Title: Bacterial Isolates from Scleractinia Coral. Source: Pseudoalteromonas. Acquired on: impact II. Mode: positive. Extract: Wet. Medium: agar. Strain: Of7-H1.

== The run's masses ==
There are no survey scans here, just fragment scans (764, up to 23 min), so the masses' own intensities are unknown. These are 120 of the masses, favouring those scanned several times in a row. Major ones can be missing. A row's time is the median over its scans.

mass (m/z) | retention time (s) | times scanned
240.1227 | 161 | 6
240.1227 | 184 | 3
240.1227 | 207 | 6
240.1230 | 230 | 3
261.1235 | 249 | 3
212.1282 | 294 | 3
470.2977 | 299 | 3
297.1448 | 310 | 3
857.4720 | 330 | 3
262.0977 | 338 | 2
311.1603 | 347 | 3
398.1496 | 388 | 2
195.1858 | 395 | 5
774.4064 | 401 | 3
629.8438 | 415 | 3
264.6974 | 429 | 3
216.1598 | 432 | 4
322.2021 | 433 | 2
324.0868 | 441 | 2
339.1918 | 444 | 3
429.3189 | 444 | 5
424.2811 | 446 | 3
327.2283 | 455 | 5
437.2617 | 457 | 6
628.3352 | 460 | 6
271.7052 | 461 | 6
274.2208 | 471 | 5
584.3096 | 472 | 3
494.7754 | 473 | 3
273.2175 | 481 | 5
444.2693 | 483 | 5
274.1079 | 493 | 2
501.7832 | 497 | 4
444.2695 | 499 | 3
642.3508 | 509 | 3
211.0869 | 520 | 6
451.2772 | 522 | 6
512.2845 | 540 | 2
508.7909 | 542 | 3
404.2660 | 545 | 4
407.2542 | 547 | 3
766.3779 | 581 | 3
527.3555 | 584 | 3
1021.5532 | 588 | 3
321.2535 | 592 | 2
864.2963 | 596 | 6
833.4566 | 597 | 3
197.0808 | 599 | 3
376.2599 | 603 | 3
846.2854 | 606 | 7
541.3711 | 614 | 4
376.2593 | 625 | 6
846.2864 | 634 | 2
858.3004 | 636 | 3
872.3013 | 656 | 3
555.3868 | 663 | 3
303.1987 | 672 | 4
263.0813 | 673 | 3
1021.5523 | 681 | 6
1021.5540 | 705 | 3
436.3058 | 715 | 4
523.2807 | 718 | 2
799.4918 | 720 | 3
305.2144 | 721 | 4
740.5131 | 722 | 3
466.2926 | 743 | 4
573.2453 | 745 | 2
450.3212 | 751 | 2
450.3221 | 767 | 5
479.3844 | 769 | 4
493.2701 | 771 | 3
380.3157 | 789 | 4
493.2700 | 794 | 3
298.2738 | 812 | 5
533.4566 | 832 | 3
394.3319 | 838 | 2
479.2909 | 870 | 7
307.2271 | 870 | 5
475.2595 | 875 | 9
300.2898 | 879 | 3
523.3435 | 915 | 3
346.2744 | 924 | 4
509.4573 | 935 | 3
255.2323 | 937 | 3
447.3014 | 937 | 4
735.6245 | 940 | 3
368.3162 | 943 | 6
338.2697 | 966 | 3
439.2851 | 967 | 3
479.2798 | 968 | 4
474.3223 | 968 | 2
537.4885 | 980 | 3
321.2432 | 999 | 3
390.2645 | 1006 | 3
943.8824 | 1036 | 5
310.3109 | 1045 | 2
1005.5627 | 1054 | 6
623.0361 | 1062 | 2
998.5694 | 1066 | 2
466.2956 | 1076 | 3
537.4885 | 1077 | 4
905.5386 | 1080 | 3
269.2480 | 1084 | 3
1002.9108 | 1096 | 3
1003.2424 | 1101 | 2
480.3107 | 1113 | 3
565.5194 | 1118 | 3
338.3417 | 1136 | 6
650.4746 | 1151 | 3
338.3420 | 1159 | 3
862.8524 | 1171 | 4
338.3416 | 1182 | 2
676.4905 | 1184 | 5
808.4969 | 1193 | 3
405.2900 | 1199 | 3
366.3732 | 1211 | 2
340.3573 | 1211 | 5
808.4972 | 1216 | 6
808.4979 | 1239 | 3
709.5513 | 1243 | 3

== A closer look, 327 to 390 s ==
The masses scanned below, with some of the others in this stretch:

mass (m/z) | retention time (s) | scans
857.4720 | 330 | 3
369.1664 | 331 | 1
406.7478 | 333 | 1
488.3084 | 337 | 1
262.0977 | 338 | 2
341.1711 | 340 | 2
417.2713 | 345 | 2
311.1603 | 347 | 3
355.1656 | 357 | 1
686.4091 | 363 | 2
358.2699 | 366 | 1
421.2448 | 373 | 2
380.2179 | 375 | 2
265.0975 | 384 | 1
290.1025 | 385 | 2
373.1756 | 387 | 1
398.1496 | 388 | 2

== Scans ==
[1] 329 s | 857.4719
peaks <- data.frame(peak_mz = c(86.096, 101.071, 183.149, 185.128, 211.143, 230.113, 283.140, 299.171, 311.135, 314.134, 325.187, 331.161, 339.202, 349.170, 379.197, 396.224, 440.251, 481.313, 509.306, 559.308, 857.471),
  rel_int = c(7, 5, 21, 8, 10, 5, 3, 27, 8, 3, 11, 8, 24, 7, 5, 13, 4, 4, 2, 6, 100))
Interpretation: Small ions: 101.071 C4H9N2O+, 86.096 C5H12N+. No confident formula. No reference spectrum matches.

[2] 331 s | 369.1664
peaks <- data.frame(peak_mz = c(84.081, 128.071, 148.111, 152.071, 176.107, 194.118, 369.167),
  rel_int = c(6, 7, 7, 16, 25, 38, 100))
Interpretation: Ion formula probably C17H25N2O7+. Likely class: Carboxylic acids and derivatives.
Peaks: 84.081 C5H10N+ | 128.071 C6H10NO2+ | 148.111 C10H14N+ | 152.071 C8H10NO2+ | 176.107 C11H14NO+ | 194.118 C11H16NO2+ | 369.167 C17H25N2O7+ (precursor)

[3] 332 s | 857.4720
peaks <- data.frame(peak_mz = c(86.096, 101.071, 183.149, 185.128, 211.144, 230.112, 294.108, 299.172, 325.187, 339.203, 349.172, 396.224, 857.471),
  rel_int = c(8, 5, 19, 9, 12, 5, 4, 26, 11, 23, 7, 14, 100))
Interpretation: Small ions: 101.071 C4H9N2O+, 86.096 C5H12N+. No confident formula. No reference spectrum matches.

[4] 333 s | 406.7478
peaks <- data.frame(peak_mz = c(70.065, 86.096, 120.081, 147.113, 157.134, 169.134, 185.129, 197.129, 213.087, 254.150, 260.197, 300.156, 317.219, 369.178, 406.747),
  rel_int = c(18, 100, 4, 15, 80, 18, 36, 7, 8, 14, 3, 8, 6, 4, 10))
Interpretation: Small ions: 86.096 C5H12N+, 70.065 C4H8N+. No confident formula. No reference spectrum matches.

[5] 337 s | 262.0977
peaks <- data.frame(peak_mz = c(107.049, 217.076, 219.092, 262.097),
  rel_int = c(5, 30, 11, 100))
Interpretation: Likely formula C16H11N3O ([M+H]+, ion C16H12N3O+).
Peaks: 107.049 C7H7O+ | 217.076 C15H9N2+ (loss of CH3NO) | 219.092 C15H11N2+ (loss of HNCO) | 262.097 C16H12N3O+ (precursor)

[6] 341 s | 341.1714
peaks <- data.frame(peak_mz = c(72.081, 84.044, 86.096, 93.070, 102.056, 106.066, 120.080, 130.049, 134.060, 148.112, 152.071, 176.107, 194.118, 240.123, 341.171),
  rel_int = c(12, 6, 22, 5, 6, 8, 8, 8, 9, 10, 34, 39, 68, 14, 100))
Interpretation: Likely formula C16H24N2O6 ([M+H]+, ion C16H25N2O6+). Likely class: Carboxylic acids and derivatives.
Peaks: 72.081 C4H10N+ | 84.044 C4H6NO+ | 86.096 C5H12N+ | 93.070 C7H9+ | 106.066 C7H8N+ | 120.080 C8H10N+ | 130.049 C5H8NO3+ | 134.060 C8H8NO+ | 148.112 C10H14N+ | 152.071 C8H10NO2+ | 176.107 C11H14NO+ | 194.118 C11H16NO2+ | 240.123 C12H18NO4+ | 341.171 C16H25N2O6+ (precursor)

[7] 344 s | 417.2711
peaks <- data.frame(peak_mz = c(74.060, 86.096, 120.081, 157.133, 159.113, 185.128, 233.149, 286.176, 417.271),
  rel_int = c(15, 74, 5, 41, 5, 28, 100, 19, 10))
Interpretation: Likely formula C19H36N4O6 ([M+H]+, ion C19H37N4O6+). Likely class: Polypeptides.
Peaks: 74.060 C3H8NO+ | 86.096 C5H12N+ | 120.081 C8H10N+ | 157.133 C8H17N2O+ | 159.113 C7H15N2O2+ | 185.128 C9H17N2O2+ | 233.149 C10H21N2O4+ | 286.176 C13H24N3O4+ | 417.271 C19H37N4O6+ (precursor)

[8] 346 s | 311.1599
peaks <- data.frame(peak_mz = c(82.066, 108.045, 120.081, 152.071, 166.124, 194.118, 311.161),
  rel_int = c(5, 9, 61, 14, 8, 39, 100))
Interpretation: Likely formula C15H22N2O5 ([M+H]+, ion C15H23N2O5+). Likely class: Carboxylic acids and derivatives.
Peaks: 82.066 C5H8N+ | 108.045 C6H6NO+ | 120.081 C8H10N+ | 152.071 C8H10NO2+ | 194.118 C11H16NO2+ | 311.161 C15H23N2O5+ (precursor)

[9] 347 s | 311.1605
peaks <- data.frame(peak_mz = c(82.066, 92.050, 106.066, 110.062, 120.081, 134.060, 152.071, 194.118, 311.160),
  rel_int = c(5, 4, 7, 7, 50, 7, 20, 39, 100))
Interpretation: Likely formula C15H22N2O5 ([M+H]+, ion C15H23N2O5+). Likely class: Carboxylic acids and derivatives.
Peaks: 82.066 C5H8N+ | 92.050 C6H6N+ | 120.081 C8H10N+ | 134.060 C8H8NO+ | 152.071 C8H10NO2+ | 194.118 C11H16NO2+ | 311.160 C15H23N2O5+ (precursor)

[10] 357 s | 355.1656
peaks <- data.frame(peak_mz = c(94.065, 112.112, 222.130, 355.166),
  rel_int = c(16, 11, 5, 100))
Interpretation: Likely formula C20H22N2O4 ([M+H]+, ion C20H23N2O4+).
Peaks: 94.065 C6H8N+ | 112.112 C7H14N+ | 355.166 C20H23N2O4+ (precursor)

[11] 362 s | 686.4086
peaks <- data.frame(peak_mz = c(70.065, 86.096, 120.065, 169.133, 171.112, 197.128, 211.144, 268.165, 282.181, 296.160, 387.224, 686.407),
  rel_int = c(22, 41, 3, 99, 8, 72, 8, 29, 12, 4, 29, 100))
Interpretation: Small ions: 86.096 C5H12N+, 70.065 C4H8N+. No confident formula. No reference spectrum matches.

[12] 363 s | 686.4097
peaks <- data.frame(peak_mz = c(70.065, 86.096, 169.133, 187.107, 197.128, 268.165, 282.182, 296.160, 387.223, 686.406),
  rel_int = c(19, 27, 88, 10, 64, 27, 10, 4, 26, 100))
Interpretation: Small ions: 86.096 C5H12N+, 70.065 C4H8N+. No confident formula. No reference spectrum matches.

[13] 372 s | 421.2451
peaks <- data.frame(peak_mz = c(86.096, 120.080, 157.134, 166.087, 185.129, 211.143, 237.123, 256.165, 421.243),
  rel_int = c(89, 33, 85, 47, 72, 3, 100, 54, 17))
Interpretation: Likely formula C21H32N4O5 ([M+H]+, ion C21H33N4O5+). Likely class: Polypeptides.
Chance of each structure for C21H32N4O5 [M+H]+: 0.16 CC(C)CC(N)C(=O)NC(C)C(=O)NC(C)C(=O)NC(Cc1ccccc1)C(=O)O (in silico) | 0.03 CCC(C)C(N)C(=O)NC(C)C(=O)NC(C)C(=O)NC(Cc1ccccc1)C(=O)O (in silico) | 0.81 other
Peaks: 86.096 C5H12N+ | 120.080 C8H10N+ | 157.134 C8H17N2O+ | 166.087 C9H12NO2+ | 185.129 C9H17N2O2+ | 237.123 C12H17N2O3+ | 256.165 C12H22N3O3+ | 421.243 C21H33N4O5+ (precursor)

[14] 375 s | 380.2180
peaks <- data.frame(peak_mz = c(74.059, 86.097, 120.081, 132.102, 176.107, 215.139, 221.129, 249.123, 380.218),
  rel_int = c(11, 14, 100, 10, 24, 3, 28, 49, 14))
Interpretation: [M+H]+ of C19H29N3O5; a weak lead is Phe-Leu-Thr, CC(C)CC(NC(=O)C(N)Cc1ccccc1)C(=O)NC(C(=O)O)C(C)O or something close to it.
Peaks: 74.059 C3H8NO+ | 86.097 C5H12N+ | 120.081 C8H10N+ | 132.102 C6H14NO2+ | 176.107 C11H14NO+ | 221.129 C12H17N2O2+ | 249.123 C13H17N2O3+ | 380.218 C19H30N3O5+ (precursor)

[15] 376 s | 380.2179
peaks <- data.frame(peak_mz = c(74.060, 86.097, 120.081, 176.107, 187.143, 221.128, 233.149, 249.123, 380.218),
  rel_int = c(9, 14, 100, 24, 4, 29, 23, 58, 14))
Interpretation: [M+H]+ of C19H29N3O5; a weak lead is Phe-Leu-Thr, CC(C)CC(NC(=O)C(N)Cc1ccccc1)C(=O)NC(C(=O)O)C(C)O or something close to it.
Peaks: 74.060 C3H8NO+ | 86.097 C5H12N+ | 120.081 C8H10N+ | 176.107 C11H14NO+ | 221.128 C12H17N2O2+ | 233.149 C10H21N2O4+ | 249.123 C13H17N2O3+ | 380.218 C19H30N3O5+ (precursor)

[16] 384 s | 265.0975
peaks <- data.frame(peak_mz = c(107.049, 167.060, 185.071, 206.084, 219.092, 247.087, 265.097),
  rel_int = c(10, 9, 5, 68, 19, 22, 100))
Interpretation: Likely Perlolyrine, OCc1ccc(-c2nccc3c2[nH]c2ccccc23)o1 (C16H12N2O2, [M+H]+).
Chance of each structure for C16H12N2O2 [M+H]+: 0.72 Perlolyrine, OCc1ccc(-c2nccc3c2[nH]c2ccccc23)o1 | 0.28 other
Peaks: 107.049 C7H7O+ | 167.060 C11H7N2+ from *c1nccc2c1[nH]c1ccccc12 | 185.071 C11H9N2O+ (loss of C5H4O) | 206.084 C14H10N2+• | 219.092 C15H11N2+ (loss of CH2O2) | 247.087 C16H11N2O+ (loss of H2O) | 265.097 C16H13N2O2+ (precursor)

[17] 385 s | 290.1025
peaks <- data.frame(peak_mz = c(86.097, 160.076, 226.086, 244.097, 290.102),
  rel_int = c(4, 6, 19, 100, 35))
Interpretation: Likely formula C15H15NO5 ([M+H]+, ion C15H16NO5+).
Peaks: 160.076 C10H10NO+ | 226.086 C14H12NO2+ (loss of CH2O2 + H2O) | 244.097 C14H14NO3+ (loss of CH2O2) | 290.102 C15H16NO5+ (precursor)

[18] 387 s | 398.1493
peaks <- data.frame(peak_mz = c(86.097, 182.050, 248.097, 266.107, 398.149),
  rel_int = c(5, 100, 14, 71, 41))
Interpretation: Likely 2-Methylthioribosyl-trans-zeatin, CSc1nc(NCC=C(C)CO)c2ncn(C3OC(CO)C(O)C3O)c2n1 (C16H23N5O5S, [M+H]+).
Chance of each structure for C16H23N5O5S [M+H]+: 0.70 2-Methylthioribosyl-trans-zeatin, CSc1nc(NCC=C(C)CO)c2ncn(C3OC(CO)C(O)C3O)c2n1 | 0.30 other
Peaks: 86.097 C5H12N+ | 182.050 C6H8N5S+ | 248.097 C11H14N5S+ | 266.107 C11H16N5OS+ from *n1cnc2c(NCC=C(C)CO)nc(SC)nc21 | 398.149 C16H24N5O5S+ (precursor)

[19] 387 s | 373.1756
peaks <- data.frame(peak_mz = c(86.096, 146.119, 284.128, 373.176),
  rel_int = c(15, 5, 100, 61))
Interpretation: Likely formula C20H24N2O5 ([M+H]+, ion C20H25N2O5+).
Chance of each structure for C20H24N2O5 [M+H]+: 0.10 CN1CCC23c4c5ccc(O)c4OC2C(OC(=O)CCN)=CCC3(O)C1C5 | 0.03 CC(N)C(=O)Oc1ccc2c3c1OC1C(=O)CCC4(O)C(C2)N(C)CCC314 | 0.87 other
Peaks: 86.096 C5H12N+ | 284.128 C17H18NO3+ (loss of C3H7NO2) | 373.176 C20H25N2O5+ (precursor)

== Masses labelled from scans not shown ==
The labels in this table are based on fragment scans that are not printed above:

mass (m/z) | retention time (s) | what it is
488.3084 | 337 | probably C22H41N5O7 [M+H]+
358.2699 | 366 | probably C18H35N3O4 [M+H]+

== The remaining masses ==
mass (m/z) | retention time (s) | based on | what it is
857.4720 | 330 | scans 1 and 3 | unknown
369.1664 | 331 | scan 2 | tentatively C17H25N2O7+
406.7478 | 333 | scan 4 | unknown
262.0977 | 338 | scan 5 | probably C16H11N3O [M+H]+
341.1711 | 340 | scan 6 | probably C16H24N2O6 [M+H]+
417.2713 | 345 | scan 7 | probably C19H36N4O6 [M+H]+
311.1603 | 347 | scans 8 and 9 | probably C15H22N2O5 [M+H]+
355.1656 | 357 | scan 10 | probably C20H22N2O4 [M+H]+
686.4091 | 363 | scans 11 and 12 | unknown
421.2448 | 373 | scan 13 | probably C21H32N4O5 [M+H]+
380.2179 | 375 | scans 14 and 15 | tentatively Phe-Leu-Thr or an isomer, C19H29N3O5 [M+H]+
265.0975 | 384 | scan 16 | likely Perlolyrine, C16H12N2O2 [M+H]+
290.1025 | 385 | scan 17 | probably C15H15NO5 [M+H]+
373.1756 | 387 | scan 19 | probably C20H24N2O5 [M+H]+
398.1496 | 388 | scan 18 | likely 2-Methylthioribosyl-trans-zeatin, C16H23N5O5S [M+H]+